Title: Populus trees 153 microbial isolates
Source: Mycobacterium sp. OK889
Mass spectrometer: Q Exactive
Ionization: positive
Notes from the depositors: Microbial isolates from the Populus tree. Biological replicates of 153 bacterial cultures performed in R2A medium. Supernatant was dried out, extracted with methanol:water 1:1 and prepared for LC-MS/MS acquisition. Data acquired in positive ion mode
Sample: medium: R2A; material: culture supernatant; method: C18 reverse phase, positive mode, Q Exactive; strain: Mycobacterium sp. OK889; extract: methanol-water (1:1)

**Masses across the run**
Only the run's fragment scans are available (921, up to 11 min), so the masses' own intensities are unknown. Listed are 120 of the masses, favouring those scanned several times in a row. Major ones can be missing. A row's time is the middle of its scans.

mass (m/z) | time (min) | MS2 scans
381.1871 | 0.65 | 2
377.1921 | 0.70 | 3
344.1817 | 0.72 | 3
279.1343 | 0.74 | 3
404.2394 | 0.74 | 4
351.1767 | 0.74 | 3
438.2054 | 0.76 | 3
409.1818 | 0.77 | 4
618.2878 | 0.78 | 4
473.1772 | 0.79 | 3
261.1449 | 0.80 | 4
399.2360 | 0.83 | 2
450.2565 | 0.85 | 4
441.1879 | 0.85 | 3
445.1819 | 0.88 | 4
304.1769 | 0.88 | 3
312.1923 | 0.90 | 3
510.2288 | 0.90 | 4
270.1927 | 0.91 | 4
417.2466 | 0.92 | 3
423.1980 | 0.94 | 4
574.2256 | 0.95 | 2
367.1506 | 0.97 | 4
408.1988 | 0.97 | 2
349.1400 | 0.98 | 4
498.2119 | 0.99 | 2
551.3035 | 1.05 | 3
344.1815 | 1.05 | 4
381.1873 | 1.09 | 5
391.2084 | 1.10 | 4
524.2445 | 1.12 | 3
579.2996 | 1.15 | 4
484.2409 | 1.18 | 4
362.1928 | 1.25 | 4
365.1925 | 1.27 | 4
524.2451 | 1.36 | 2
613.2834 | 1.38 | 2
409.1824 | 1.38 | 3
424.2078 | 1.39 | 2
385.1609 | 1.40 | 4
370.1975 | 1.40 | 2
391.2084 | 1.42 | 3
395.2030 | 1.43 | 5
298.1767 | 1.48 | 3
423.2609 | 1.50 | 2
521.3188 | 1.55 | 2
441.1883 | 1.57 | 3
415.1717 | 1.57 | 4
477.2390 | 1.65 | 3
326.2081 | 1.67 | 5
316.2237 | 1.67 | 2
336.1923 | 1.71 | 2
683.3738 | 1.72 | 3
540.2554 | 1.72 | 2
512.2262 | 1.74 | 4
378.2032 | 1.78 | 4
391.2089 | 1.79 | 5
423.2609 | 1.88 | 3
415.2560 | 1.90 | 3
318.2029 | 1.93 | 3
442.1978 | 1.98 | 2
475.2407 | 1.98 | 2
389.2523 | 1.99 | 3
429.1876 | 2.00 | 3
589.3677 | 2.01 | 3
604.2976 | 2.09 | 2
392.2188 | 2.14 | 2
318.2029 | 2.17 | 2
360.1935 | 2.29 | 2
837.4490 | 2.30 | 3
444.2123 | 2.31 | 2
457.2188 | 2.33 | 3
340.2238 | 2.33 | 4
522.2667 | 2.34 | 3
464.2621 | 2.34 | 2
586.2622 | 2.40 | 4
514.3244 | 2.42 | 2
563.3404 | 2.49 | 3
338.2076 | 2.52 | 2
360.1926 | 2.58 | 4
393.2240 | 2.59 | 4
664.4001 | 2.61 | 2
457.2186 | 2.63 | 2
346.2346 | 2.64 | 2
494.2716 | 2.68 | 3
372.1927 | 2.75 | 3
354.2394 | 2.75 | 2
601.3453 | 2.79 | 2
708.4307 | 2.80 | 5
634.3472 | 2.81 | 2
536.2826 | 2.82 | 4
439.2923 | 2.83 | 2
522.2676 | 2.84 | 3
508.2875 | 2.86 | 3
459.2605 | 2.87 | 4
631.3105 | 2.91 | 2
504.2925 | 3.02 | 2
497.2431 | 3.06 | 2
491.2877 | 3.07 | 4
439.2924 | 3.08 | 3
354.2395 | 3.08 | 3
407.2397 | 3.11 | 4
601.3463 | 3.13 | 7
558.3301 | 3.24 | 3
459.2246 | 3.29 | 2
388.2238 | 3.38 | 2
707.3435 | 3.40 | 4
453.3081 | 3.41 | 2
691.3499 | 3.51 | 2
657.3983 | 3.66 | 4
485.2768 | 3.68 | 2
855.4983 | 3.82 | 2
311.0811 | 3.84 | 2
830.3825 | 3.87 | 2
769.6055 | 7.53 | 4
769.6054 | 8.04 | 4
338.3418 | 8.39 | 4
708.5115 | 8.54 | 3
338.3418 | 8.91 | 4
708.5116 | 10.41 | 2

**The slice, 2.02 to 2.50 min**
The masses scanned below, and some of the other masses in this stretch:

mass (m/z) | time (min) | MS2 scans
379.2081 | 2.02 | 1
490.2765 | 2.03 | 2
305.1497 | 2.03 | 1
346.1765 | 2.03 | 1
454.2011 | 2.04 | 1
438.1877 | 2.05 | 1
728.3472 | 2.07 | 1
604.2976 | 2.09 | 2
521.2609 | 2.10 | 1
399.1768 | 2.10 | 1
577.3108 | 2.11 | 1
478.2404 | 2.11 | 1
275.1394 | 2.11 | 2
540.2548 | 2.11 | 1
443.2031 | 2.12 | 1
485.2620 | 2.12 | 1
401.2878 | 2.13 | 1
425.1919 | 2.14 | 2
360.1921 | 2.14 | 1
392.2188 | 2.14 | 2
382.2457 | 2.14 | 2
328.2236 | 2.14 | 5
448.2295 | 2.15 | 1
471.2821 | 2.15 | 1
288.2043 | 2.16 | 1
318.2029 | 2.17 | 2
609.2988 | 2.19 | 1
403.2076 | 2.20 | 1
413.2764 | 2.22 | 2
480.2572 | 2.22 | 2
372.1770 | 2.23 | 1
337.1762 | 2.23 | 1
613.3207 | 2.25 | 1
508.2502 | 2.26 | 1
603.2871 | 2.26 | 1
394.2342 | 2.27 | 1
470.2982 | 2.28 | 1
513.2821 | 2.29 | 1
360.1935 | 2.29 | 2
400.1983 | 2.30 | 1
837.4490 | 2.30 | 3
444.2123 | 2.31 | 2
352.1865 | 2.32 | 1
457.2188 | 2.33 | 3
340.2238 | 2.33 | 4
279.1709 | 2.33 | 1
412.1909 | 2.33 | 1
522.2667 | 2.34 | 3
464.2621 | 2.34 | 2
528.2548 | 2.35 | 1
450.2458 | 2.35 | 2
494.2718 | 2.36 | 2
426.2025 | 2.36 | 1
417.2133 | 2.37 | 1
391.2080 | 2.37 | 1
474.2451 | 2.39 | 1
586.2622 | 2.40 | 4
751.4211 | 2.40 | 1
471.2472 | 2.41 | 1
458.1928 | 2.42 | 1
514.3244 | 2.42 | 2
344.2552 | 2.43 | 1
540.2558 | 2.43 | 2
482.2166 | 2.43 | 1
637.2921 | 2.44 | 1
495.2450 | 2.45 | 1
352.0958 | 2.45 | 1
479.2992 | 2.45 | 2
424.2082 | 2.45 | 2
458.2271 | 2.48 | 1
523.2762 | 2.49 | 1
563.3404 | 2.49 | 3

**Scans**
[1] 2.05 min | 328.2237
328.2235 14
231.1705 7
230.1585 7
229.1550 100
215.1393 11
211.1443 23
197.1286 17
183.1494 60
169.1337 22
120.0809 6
Likely formula C16H29N3O4 ([M+H]+, ion C16H30N3O4+).
Peaks:
- m/z 169.1337 C9H17N2O+ loss of C7H13NO3
- m/z 183.1494 C10H19N2O+ loss of C6H11NO3
- m/z 197.1286 C10H17N2O2+ loss of C6H13NO2
- m/z 211.1443 C11H19N2O2+ loss of C5H11NO2
- m/z 215.1393 C10H19N2O3+ loss of C6H11NO
- m/z 229.1550 C11H21N2O3+ loss of C5H9NO
- m/z 231.1705 C11H23N2O3+ loss of C5H7NO
- m/z 328.2235 C16H30N3O4+ (precursor)
Structure candidates for C16H29N3O4 [M+H]+, most likely first:
- Diprotin B, CC(C)CC(NC(=O)C1CCCN1C(=O)C(N)C(C)C)C(=O)O: 0.19
- CCC(C)C(NC(=O)C1CCCN1C(=O)C(N)C(C)C)C(=O)O: 0.09
- other: 0.72

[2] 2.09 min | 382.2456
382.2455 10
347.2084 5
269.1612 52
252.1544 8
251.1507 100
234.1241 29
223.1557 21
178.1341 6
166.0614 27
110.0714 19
[M+H]+ of C18H31N5O4; a weak lead is CCC(C)C(N)C(=O)NC(Cc1cnc[nH]1)C(=O)NC(CC(C)C)C(=O)O or something close to it.
Peaks:
- m/z 110.0714 C5H8N3+
- m/z 166.0614 C7H8N3O2+
- m/z 178.1341 C10H16N3+
- m/z 223.1557 C11H19N4O+ loss of C7H13NO3
- m/z 234.1241 C12H16N3O2+ loss of C6H16N2O2
- m/z 251.1507 C12H19N4O2+ loss of C6H13NO2
- m/z 269.1612 C12H21N4O3+ loss of C6H11NO
- m/z 347.2084 C18H27N4O3+ loss of H2O + NH3
- m/z 382.2455 C18H32N5O4+ (precursor)

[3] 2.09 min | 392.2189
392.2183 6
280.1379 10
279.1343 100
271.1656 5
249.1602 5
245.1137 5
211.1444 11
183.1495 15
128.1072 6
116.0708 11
[M+H]+ of C20H29N3O5; a weak lead is Ile-Pro-Tyr, CCC(C)C(N)C(=O)N1CCCC1C(=O)NC(Cc1ccc(O)cc1)C(=O)O or something close to it.
Peaks:
- m/z 116.0708 C5H10NO2+
- m/z 128.1072 C7H14NO+
- m/z 183.1495 C10H19N2O+
- m/z 211.1444 C11H19N2O2+ loss of C9H11NO3
- m/z 245.1137 C10H17N2O5+ loss of C10H13N
- m/z 249.1602 C14H21N2O2+ loss of C6H9NO3
- m/z 271.1656 C13H23N2O4+ loss of C7H7NO
- m/z 279.1343 C14H19N2O4+ loss of C6H11NO
- m/z 392.2183 C20H30N3O5+ (precursor)
Structure candidates for C20H29N3O5 [M+H]+, most likely first:
- Ile-Pro-Tyr, CCC(C)C(N)C(=O)N1CCCC1C(=O)NC(Cc1ccc(O)cc1)C(=O)O: 0.16
- Leu-Pro-Tyr, CC(C)CC(N)C(=O)N1CCCC1C(=O)NC(Cc1ccc(O)cc1)C(=O)O: 0.11
- other: 0.73

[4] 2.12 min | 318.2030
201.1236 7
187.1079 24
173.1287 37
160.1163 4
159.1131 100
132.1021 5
Likely formula C14H27N3O5 ([M+H]+, ion C14H28N3O5+).
Peaks:
- m/z 132.1021 C6H14NO2+ loss of C8H14N2O3
- m/z 159.1131 C7H15N2O2+ loss of C7H13NO3
- m/z 173.1287 C8H17N2O2+ loss of C6H11NO3
- m/z 187.1079 C8H15N2O3+ loss of C6H13NO2
- m/z 201.1236 C9H17N2O3+ loss of C5H11NO2
Structure candidates for C14H27N3O5 [M+H]+, most likely first:
- Ser-Val-Leu, CC(C)CC(NC(=O)C(NC(=O)C(N)CO)C(C)C)C(=O)O: 0.25
- Ser-Val-Ile, CCC(C)C(NC(=O)C(NC(=O)C(N)CO)C(C)C)C(=O)O: 0.12
- other: 0.63

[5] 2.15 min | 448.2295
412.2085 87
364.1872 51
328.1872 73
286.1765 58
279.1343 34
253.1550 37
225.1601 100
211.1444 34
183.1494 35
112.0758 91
Likely formula C19H33N3O9 ([M+H]+, ion C19H34N3O9+).
Peaks:
- m/z 112.0758 C6H10NO+
- m/z 183.1494 C10H19N2O+
- m/z 211.1444 C11H19N2O2+
- m/z 225.1601 C12H21N2O2+
- m/z 253.1550 C13H21N2O3+ loss of C6H13NO6
- m/z 286.1765 C13H24N3O4+ loss of C6H10O5
- m/z 328.1872 C15H26N3O5+ loss of C4H8O4
- m/z 364.1872 C18H26N3O5+
- m/z 412.2085 C19H30N3O7+ loss of 2 H2O

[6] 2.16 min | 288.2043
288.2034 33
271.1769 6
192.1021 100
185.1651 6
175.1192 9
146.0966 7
Best ion formula, uncertain: C12H26N5O3+. A better scan would help confirm this.

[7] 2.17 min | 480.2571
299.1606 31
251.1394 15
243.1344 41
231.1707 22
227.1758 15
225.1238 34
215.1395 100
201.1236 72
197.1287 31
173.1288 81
Likely formula C20H37N3O10 ([M+H]+, ion C20H38N3O10+).
Peaks:
- m/z 173.1288 C8H17N2O2+
- m/z 197.1287 C10H17N2O2+
- m/z 201.1236 C9H17N2O3+
- m/z 215.1395 C10H19N2O3+
- m/z 225.1238 C11H17N2O3+
- m/z 227.1758 C12H23N2O2+
- m/z 231.1707 C11H23N2O3+
- m/z 243.1344 C11H19N2O4+
- m/z 251.1394 C13H19N2O3+
- m/z 299.1606 C14H23N2O5+ loss of C6H15NO5

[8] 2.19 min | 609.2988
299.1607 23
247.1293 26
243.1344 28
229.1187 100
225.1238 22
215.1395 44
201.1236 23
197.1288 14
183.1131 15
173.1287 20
By mass alone: 173.1287 C8H17N2O2+.

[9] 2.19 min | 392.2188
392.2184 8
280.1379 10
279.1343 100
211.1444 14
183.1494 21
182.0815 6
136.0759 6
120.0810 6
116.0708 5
[M+H]+ of C20H29N3O5; a weak lead is Ile-Pro-Tyr, CCC(C)C(N)C(=O)N1CCCC1C(=O)NC(Cc1ccc(O)cc1)C(=O)O or something close to it.
Peaks:
- m/z 116.0708 C5H10NO2+
- m/z 182.0815 C9H12NO3+
- m/z 183.1494 C10H19N2O+
- m/z 211.1444 C11H19N2O2+ loss of C9H11NO3
- m/z 279.1343 C14H19N2O4+ loss of C6H11NO
- m/z 392.2184 C20H30N3O5+ (precursor)
Structure candidates for C20H29N3O5 [M+H]+, most likely first:
- Ile-Pro-Tyr, CCC(C)C(N)C(=O)N1CCCC1C(=O)NC(Cc1ccc(O)cc1)C(=O)O: 0.16
- Leu-Pro-Tyr, CC(C)CC(N)C(=O)N1CCCC1C(=O)NC(Cc1ccc(O)cc1)C(=O)O: 0.11
- other: 0.73

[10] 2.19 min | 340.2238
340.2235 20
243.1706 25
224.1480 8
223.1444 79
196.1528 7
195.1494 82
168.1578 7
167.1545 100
Best ion formula, uncertain: C17H30N3O4+.
Peaks:
- m/z 167.1545 C10H19N2+ loss of C7H11NO4
- m/z 195.1494 C11H19N2O+ loss of C6H11NO3
- m/z 223.1444 C12H19N2O2+ loss of C5H11NO2
- m/z 243.1706 C12H23N2O3+ loss of C5H7NO
- m/z 340.2235 C17H30N3O4+ (precursor)

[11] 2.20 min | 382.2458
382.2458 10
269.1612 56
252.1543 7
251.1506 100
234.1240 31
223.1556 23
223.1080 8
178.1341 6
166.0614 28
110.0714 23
[M+H]+ of C18H31N5O4; a weak lead is CCC(C)C(N)C(=O)NC(Cc1cnc[nH]1)C(=O)NC(CC(C)C)C(=O)O or something close to it.
Peaks:
- m/z 110.0714 C5H8N3+
- m/z 166.0614 C7H8N3O2+
- m/z 178.1341 C10H16N3+
- m/z 223.1080 C11H15N2O3+ loss of C7H17N3O
- m/z 223.1556 C11H19N4O+ loss of C7H13NO3
- m/z 234.1240 C12H16N3O2+ loss of C6H16N2O2
- m/z 251.1506 C12H19N4O2+ loss of C6H13NO2
- m/z 269.1612 C12H21N4O3+ loss of C6H11NO
- m/z 382.2458 C18H32N5O4+ (precursor)

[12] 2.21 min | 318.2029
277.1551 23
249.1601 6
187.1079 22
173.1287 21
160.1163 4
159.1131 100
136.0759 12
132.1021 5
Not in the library, but it fragments like ValylIsoleucine (CCC(C)C(NC(=O)C(N)C(C)C)C(=O)O) offset by +87.0320 = +C3H5NO2. Likely C14H27N3O5, observed as [M+H]+. The scaffold is a hypothesis.
Peaks:
- m/z 132.1021 C6H14NO2+ loss of C8H14N2O3
- m/z 159.1131 C7H15N2O2+ loss of C7H13NO3
- m/z 173.1287 C8H17N2O2+ loss of C6H11NO3

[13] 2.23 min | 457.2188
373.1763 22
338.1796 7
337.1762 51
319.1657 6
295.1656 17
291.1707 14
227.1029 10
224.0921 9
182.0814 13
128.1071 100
Best ion formula, uncertain: C21H33N2O9+.
Peaks:
- m/z 128.1071 C7H14NO+
- m/z 182.0814 C9H12NO3+
- m/z 224.0921 C11H14NO4+
- m/z 227.1029 C10H15N2O4+
- m/z 291.1707 C16H23N2O3+ loss of C5H10O6
- m/z 295.1656 C15H23N2O4+ loss of C6H10O5
- m/z 319.1657 C17H23N2O4+ loss of C4H10O5
- m/z 337.1762 C17H25N2O5+ loss of C4H8O4
- m/z 373.1763 C20H25N2O5+

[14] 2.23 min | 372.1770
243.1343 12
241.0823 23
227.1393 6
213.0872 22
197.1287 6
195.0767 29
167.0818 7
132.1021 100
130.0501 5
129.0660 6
Likely formula C16H25N3O7 ([M+H]+, ion C16H26N3O7+).
Peaks:
- m/z 129.0660 C5H9N2O2+
- m/z 130.0501 C5H8NO3+
- m/z 132.1021 C6H14NO2+
- m/z 167.0818 C8H11N2O2+
- m/z 195.0767 C9H11N2O3+ loss of C7H15NO4
- m/z 197.1287 C10H17N2O2+ loss of C6H9NO5
- m/z 213.0872 C9H13N2O4+ loss of C7H13NO3
- m/z 227.1393 C11H19N2O3+ loss of C5H7NO4
- m/z 241.0823 C10H13N2O5+ loss of C6H13NO2
- m/z 243.1343 C11H19N2O4+ loss of C5H7NO3
Structure candidates, most likely first:
- Glu-Glu-Ile, CCC(C)C(NC(=O)C(CCC(=O)O)NC(=O)C(N)CCC(=O)O)C(=O)O as [M+H-H2O]+: 0.05
- Glu-Glu-Leu, CC(C)CC(NC(=O)C(CCC(=O)O)NC(=O)C(N)CCC(=O)O)C(=O)O as [M+H-H2O]+: 0.04
- CCC(C)C(NC(=O)C(CCC(=O)O)NC(=O)C1CCC(=O)N1)C(=O)O as [M+H]+ (in silico): 0.04
- other: 0.87

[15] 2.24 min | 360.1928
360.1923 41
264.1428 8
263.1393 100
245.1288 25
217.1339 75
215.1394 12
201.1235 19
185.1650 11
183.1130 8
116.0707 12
[M+H]+ of C19H25N3O4; a weak lead is Pro-Pro-Phe, O=C(O)C(Cc1ccccc1)NC(=O)C1CCCN1C(=O)C1CCCN1 or something close to it.
Peaks:
- m/z 116.0707 C5H10NO2+
- m/z 183.1130 C9H15N2O2+ loss of C10H11NO2
- m/z 185.1650 C10H21N2O+ loss of C9H5NO3
- m/z 201.1235 C9H17N2O3+ loss of C10H9NO
- m/z 215.1394 C10H19N2O3+ loss of C9H7NO
- m/z 217.1339 C13H17N2O+ loss of C6H9NO3
- m/z 245.1288 C14H17N2O2+ loss of C5H9NO2
- m/z 263.1393 C14H19N2O3+ loss of C5H7NO
- m/z 360.1923 C19H26N3O4+ (precursor)

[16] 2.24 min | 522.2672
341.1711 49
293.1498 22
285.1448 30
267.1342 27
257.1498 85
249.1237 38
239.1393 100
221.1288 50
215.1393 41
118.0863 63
Best ion formula, uncertain: C22H40N3O11+.
Peaks:
- m/z 118.0863 C5H12NO2+
- m/z 215.1393 C10H19N2O3+
- m/z 221.1288 C12H17N2O2+
- m/z 239.1393 C12H19N2O3+
- m/z 249.1237 C13H17N2O3+
- m/z 257.1498 C12H21N2O4+
- m/z 267.1342 C13H19N2O4+
- m/z 285.1448 C13H21N2O5+
- m/z 341.1711 C16H25N2O6+ loss of C6H15NO5

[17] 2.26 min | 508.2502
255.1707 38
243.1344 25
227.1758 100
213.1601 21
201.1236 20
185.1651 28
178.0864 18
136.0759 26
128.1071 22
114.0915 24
By mass alone: 128.1071 C7H14NO+, 114.0915 C6H12NO+. Candidate ion formulas, none certain: C21H38N3O11+ 0.21.

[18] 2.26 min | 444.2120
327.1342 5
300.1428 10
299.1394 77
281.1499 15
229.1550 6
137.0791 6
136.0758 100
[M+H]+ of C23H29N3O6; a weak lead is Tyr-Tyr-Val, CC(C)C(NC(=O)C(Cc1ccc(O)cc1)NC(=O)C(N)Cc1ccc(O)cc1)C(=O)O or something close to it.
Peaks:
- m/z 229.1550 C11H21N2O3+
- m/z 281.1499 C14H21N2O4+ loss of C9H9NO2
- m/z 299.1394 C17H19N2O3+ loss of C6H11NO3
- m/z 327.1342 C18H19N2O4+ loss of C5H11NO2

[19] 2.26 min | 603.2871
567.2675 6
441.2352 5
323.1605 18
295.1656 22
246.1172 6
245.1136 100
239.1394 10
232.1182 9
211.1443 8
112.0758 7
Best ion formula, uncertain: C26H43N4O12+.
Peaks:
- m/z 112.0758 C6H10NO+
- m/z 211.1443 C11H19N2O2+
- m/z 232.1182 C10H18NO5+
- m/z 239.1394 C12H19N2O3+
- m/z 245.1136 C10H17N2O5+
- m/z 295.1656 C15H23N2O4+
- m/z 323.1605 C16H23N2O5+
- m/z 441.2352 C20H33N4O7+ loss of C6H10O5
- m/z 567.2675 C26H39N4O10+ loss of 2 H2O

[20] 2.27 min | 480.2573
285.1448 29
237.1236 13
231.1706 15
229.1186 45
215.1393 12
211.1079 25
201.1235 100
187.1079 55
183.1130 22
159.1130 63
Likely formula C20H37N3O10 ([M+H]+, ion C20H38N3O10+).
Peaks:
- m/z 159.1130 C7H15N2O2+
- m/z 183.1130 C9H15N2O2+
- m/z 187.1079 C8H15N2O3+
- m/z 201.1235 C9H17N2O3+
- m/z 211.1079 C10H15N2O3+
- m/z 215.1393 C10H19N2O3+
- m/z 229.1186 C10H17N2O4+
- m/z 231.1706 C11H23N2O3+
- m/z 237.1236 C12H17N2O3+
- m/z 285.1448 C13H21N2O5+ loss of C7H17NO5

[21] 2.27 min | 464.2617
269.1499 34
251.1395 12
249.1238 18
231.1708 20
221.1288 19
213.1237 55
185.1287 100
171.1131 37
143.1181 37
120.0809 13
By mass alone: 171.1131 C8H15N2O2+, 143.1181 C7H15N2O+.

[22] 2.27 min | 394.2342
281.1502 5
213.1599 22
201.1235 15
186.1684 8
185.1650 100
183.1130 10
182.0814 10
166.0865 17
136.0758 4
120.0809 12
[M+H]+ of C20H31N3O5; a weak lead is Val-Leu-Tyr, CC(C)CC(NC(=O)C(N)C(C)C)C(=O)NC(Cc1ccc(O)cc1)C(=O)O or something close to it.
Peaks:
- m/z 166.0865 C9H12NO2+
- m/z 182.0814 C9H12NO3+
- m/z 183.1130 C9H15N2O2+
- m/z 185.1650 C10H21N2O+
- m/z 201.1235 C9H17N2O3+ loss of C11H15NO2
- m/z 213.1599 C11H21N2O2+ loss of C9H11NO3
- m/z 281.1502 C14H21N2O4+ loss of C6H11NO

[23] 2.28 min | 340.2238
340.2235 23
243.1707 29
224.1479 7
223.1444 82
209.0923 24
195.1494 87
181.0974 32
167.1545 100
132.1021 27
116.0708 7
Likely formula C17H29N3O4 ([M+H]+, ion C17H30N3O4+).
Peaks:
- m/z 116.0708 C5H10NO2+
- m/z 132.1021 C6H14NO2+
- m/z 167.1545 C10H19N2+ loss of C7H11NO4
- m/z 181.0974 C9H13N2O2+ loss of C8H17NO2
- m/z 195.1494 C11H19N2O+ loss of C6H11NO3
- m/z 209.0923 C10H13N2O3+ loss of C7H17NO
- m/z 223.1444 C12H19N2O2+ loss of C5H11NO2
- m/z 243.1707 C12H23N2O3+ loss of C5H7NO
- m/z 340.2235 C17H30N3O4+ (precursor)

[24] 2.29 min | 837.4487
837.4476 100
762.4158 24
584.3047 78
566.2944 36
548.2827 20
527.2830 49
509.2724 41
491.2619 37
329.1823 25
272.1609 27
Best ion formula, uncertain: C42H61N8O10+. Another ion of the same compound would help confirm this.
Peaks:
- m/z 272.1609 C12H22N3O4+
- m/z 509.2724 C23H37N6O7+
- m/z 527.2830 C23H39N6O8+
- m/z 548.2827 C25H38N7O7+
- m/z 584.3047 C25H42N7O9+
- m/z 837.4476 C42H61N8O10+ (precursor)

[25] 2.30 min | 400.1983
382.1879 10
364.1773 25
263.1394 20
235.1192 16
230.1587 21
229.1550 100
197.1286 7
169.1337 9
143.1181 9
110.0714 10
Best ion formula, uncertain: C20H26N5O4+.
Peaks:
- m/z 110.0714 C5H8N3+
- m/z 143.1181 C7H15N2O+
- m/z 169.1337 C9H17N2O+
- m/z 197.1286 C10H17N2O2+
- m/z 229.1550 C11H21N2O3+ loss of C9H5N3O
- m/z 235.1192 C11H15N4O2+ loss of C9H11NO2
- m/z 263.1394 C14H19N2O3+ loss of C6H7N3O
- m/z 364.1773 C20H22N5O2+ loss of 2 H2O
- m/z 382.1879 C20H24N5O3+ loss of H2O

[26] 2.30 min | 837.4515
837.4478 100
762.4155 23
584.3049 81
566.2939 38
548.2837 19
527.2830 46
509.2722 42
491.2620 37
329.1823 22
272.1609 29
Best ion formula, uncertain: C42H61N8O10+. Another ion of the same compound would help confirm this.
Peaks:
- m/z 272.1609 C12H22N3O4+
- m/z 509.2722 C23H37N6O7+
- m/z 527.2830 C23H39N6O8+
- m/z 566.2939 C25H40N7O8+
- m/z 584.3049 C25H42N7O9+
- m/z 837.4478 C42H61N8O10+ (precursor)

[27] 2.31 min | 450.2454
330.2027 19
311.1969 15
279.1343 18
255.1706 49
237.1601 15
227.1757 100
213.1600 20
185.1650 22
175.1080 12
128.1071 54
By mass alone: 128.1071 C7H14NO+.

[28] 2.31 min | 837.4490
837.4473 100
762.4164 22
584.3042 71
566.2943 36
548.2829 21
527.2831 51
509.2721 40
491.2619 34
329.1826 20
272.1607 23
Losses from the precursor: C2H5NO2 to 762.4164.

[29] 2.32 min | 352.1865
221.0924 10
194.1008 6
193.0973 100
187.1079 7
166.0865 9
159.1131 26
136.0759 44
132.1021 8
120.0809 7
Likely formula C17H25N3O5 ([M+H]+, ion C17H26N3O5+).
Peaks:
- m/z 132.1021 C6H14NO2+
- m/z 159.1131 C7H15N2O2+ loss of C10H11NO3
- m/z 166.0865 C9H12NO2+ loss of C8H14N2O3
- m/z 187.1079 C8H15N2O3+ loss of C9H11NO2
- m/z 193.0973 C10H13N2O2+ loss of C7H13NO3
- m/z 221.0924 C11H13N2O3+ loss of C6H13NO2
Structure candidates for C17H25N3O5 [M+H]+, most likely first:
- Gly-Tyr-Ile, CCC(C)C(NC(=O)C(Cc1ccc(O)cc1)NC(=O)CN)C(=O)O: 0.11
- Gly-Tyr-Leu, CC(C)CC(NC(=O)C(Cc1ccc(O)cc1)NC(=O)CN)C(=O)O: 0.10
- other: 0.79

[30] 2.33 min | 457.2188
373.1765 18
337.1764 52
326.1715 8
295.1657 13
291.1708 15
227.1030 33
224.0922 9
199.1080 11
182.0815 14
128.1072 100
Best ion formula, uncertain: C21H33N2O9+.
Peaks:
- m/z 128.1072 C7H14NO+
- m/z 182.0815 C9H12NO3+
- m/z 199.1080 C9H15N2O3+
- m/z 224.0922 C11H14NO4+
- m/z 227.1030 C10H15N2O4+
- m/z 291.1708 C16H23N2O3+ loss of C5H10O6
- m/z 295.1657 C15H23N2O4+ loss of C6H10O5
- m/z 337.1764 C17H25N2O5+ loss of C4H8O4
- m/z 373.1765 C20H25N2O5+

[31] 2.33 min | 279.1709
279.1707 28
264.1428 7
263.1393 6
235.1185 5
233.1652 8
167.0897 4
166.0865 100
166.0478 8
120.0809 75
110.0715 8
[M+H]+ of C15H22N2O3; a weak lead is H-Leu-Phe-OH, CC(C)CC(N)C(=O)NC(Cc1ccccc1)C(=O)O or something close to it.
Peaks:
- m/z 166.0865 C9H12NO2+ loss of C6H11NO
- m/z 233.1652 C14H21N2O+ loss of CH2O2
- m/z 263.1393 C14H19N2O3+ loss of CH4
- m/z 279.1707 C15H23N2O3+ (precursor)

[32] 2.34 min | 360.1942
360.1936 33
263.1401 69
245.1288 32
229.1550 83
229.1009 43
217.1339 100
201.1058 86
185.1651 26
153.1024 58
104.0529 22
Likely formula C16H29N3O4S ([M+H]+, ion C16H30N3O4S+). A better scan would help confirm this.
Peaks:
- m/z 104.0529 C4H10NS+
- m/z 153.1024 C8H13N2O+
- m/z 185.1651 C10H21N2O+ loss of C6H9NO3S
- m/z 201.1058 C9H17N2OS+ loss of C7H13NO3
- m/z 217.1339 C13H17N2O+
- m/z 229.1009 C10H17N2O2S+ loss of C6H13NO2
- m/z 229.1550 C11H21N2O3+ loss of C5H9NOS
- m/z 245.1288 C14H17N2O2+
- m/z 263.1401 C14H19N2O3+
- m/z 360.1936 C16H30N3O4S+ (precursor)

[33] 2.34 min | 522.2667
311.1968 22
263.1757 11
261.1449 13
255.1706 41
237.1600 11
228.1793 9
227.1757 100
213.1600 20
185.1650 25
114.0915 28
By mass alone: 114.0915 C6H12NO+.

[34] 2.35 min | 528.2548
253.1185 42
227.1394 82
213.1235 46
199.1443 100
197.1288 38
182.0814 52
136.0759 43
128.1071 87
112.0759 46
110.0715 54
By mass alone: 128.1071 C7H14NO+, 112.0759 C6H10NO+, 110.0715 C5H8N3+. Commonly read as 110.0715 (histidine immonium), though other structures fit. Candidate ion formulas, none certain: C24H38N3O10+ 0.41.

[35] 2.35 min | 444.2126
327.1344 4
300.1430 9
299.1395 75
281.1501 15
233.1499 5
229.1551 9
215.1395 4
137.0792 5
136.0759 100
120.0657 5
[M+H]+ of C23H29N3O6; a weak lead is Tyr-Tyr-Val, CC(C)C(NC(=O)C(Cc1ccc(O)cc1)NC(=O)C(N)Cc1ccc(O)cc1)C(=O)O or something close to it.
Peaks:
- m/z 215.1395 C10H19N2O3+
- m/z 229.1551 C11H21N2O3+
- m/z 233.1499 C10H21N2O4+
- m/z 281.1501 C14H21N2O4+ loss of C9H9NO2
- m/z 299.1395 C17H19N2O3+ loss of C6H11NO3
- m/z 327.1344 C18H19N2O4+ loss of C5H11NO2

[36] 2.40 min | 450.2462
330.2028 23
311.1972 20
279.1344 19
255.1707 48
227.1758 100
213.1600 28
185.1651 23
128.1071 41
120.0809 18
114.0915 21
By mass alone: 128.1071 C7H14NO+, 114.0915 C6H12NO+.

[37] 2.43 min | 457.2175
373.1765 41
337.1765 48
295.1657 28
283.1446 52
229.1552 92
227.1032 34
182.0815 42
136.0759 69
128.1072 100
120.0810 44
Likely formula C21H32N2O9 ([M+H]+, ion C21H33N2O9+). A better scan would help confirm this.
Peaks:
- m/z 128.1072 C7H14NO+
- m/z 182.0815 C9H12NO3+
- m/z 227.1032 C10H15N2O4+
- m/z 229.1552 C11H21N2O3+
- m/z 295.1657 C15H23N2O4+ loss of C6H10O5
- m/z 337.1765 C17H25N2O5+ loss of C4H8O4
- m/z 373.1765 C20H25N2O5+

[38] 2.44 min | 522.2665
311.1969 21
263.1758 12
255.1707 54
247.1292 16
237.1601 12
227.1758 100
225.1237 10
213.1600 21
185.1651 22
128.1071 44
By mass alone: 128.1071 C7H14NO+. Candidate ion formulas, none certain: C22H40N3O11+ 0.24.

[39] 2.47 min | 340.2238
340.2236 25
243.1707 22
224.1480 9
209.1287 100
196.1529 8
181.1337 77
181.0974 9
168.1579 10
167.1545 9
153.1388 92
Likely formula C17H29N3O4 ([M+H]+, ion C17H30N3O4+).
Peaks:
- m/z 153.1388 C9H17N2+ loss of C8H13NO4
- m/z 167.1545 C10H19N2+ loss of C7H11NO4
- m/z 181.0974 C9H13N2O2+ loss of C8H17NO2
- m/z 181.1337 C10H17N2O+ loss of C7H13NO3
- m/z 209.1287 C11H17N2O2+ loss of C6H13NO2
- m/z 243.1707 C12H23N2O3+ loss of C5H7NO
- m/z 340.2236 C17H30N3O4+ (precursor)

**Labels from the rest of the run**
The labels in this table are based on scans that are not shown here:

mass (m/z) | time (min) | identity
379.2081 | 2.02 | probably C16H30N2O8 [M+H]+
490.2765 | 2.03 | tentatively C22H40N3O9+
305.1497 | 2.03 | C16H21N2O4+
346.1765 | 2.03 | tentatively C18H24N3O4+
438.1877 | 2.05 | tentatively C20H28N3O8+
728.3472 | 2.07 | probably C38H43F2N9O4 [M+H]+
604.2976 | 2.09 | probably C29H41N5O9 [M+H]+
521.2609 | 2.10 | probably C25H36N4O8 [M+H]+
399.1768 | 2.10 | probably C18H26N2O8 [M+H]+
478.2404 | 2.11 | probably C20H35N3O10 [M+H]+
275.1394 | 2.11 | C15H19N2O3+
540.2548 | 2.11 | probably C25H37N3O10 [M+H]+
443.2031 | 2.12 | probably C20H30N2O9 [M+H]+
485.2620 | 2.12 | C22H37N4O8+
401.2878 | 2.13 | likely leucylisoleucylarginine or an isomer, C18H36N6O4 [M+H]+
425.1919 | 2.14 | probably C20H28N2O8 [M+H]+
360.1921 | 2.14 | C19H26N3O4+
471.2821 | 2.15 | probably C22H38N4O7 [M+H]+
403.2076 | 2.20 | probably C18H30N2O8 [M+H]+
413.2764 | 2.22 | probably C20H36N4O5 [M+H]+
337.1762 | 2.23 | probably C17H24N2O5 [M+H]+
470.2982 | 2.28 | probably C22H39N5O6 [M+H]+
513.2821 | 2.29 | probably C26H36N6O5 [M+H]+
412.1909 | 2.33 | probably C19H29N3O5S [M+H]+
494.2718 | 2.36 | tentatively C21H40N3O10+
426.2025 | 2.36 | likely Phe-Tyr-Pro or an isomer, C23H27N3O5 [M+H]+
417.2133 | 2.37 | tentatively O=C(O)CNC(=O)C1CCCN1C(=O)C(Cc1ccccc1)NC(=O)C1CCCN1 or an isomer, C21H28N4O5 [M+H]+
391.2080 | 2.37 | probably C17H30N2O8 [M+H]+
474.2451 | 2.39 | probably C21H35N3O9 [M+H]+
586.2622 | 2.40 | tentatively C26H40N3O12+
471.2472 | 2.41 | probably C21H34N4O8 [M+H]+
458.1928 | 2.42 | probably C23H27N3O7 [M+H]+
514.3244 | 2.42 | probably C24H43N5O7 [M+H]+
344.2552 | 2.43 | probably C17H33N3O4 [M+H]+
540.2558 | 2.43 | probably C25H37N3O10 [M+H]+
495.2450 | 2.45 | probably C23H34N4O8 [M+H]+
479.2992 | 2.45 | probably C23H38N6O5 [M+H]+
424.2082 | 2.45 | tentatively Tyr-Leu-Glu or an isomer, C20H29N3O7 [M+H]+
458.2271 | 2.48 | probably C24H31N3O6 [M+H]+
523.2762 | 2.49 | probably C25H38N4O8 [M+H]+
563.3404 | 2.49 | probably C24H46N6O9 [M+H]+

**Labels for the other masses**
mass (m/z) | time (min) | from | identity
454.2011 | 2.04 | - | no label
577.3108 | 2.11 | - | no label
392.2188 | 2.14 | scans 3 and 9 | tentatively Ile-Pro-Tyr or an isomer, C20H29N3O5 [M+H]+
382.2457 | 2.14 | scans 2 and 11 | tentatively CCC(C)C(N)C(=O)NC(Cc1cnc[nH]1)C(=O)NC(CC(C)C)C(=O)O or an isomer, C18H31N5O4 [M+H]+
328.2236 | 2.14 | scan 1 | probably C16H29N3O4 [M+H]+
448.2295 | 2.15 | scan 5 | probably C19H33N3O9 [M+H]+
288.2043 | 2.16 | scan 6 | tentatively C12H26N5O3+
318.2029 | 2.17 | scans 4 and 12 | probably C14H27N3O5 [M+H]+
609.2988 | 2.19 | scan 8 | no label
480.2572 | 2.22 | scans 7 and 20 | probably C20H37N3O10 [M+H]+
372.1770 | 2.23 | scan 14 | probably C16H25N3O7 [M+H]+
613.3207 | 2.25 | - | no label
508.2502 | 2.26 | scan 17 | no label
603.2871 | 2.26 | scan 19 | tentatively C26H43N4O12+
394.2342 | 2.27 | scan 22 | tentatively Val-Leu-Tyr or an isomer, C20H31N3O5 [M+H]+
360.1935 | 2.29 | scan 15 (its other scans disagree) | tentatively Pro-Pro-Phe or an isomer, C19H25N3O4 [M+H]+
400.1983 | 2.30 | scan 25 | tentatively C20H26N5O4+
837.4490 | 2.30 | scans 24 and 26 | tentatively C42H61N8O10+
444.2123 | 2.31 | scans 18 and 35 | tentatively Tyr-Tyr-Val or an isomer, C23H29N3O6 [M+H]+
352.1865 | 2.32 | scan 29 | probably C17H25N3O5 [M+H]+
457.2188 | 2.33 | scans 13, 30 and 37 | probably C21H32N2O9 [M+H]+
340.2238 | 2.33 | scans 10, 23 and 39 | probably C17H29N3O4 [M+H]+
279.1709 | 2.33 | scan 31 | tentatively H-Leu-Phe-OH or an isomer, C15H22N2O3 [M+H]+
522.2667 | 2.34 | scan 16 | tentatively C22H40N3O11+
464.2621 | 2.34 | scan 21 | no label
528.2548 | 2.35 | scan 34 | no label
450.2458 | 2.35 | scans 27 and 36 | no label
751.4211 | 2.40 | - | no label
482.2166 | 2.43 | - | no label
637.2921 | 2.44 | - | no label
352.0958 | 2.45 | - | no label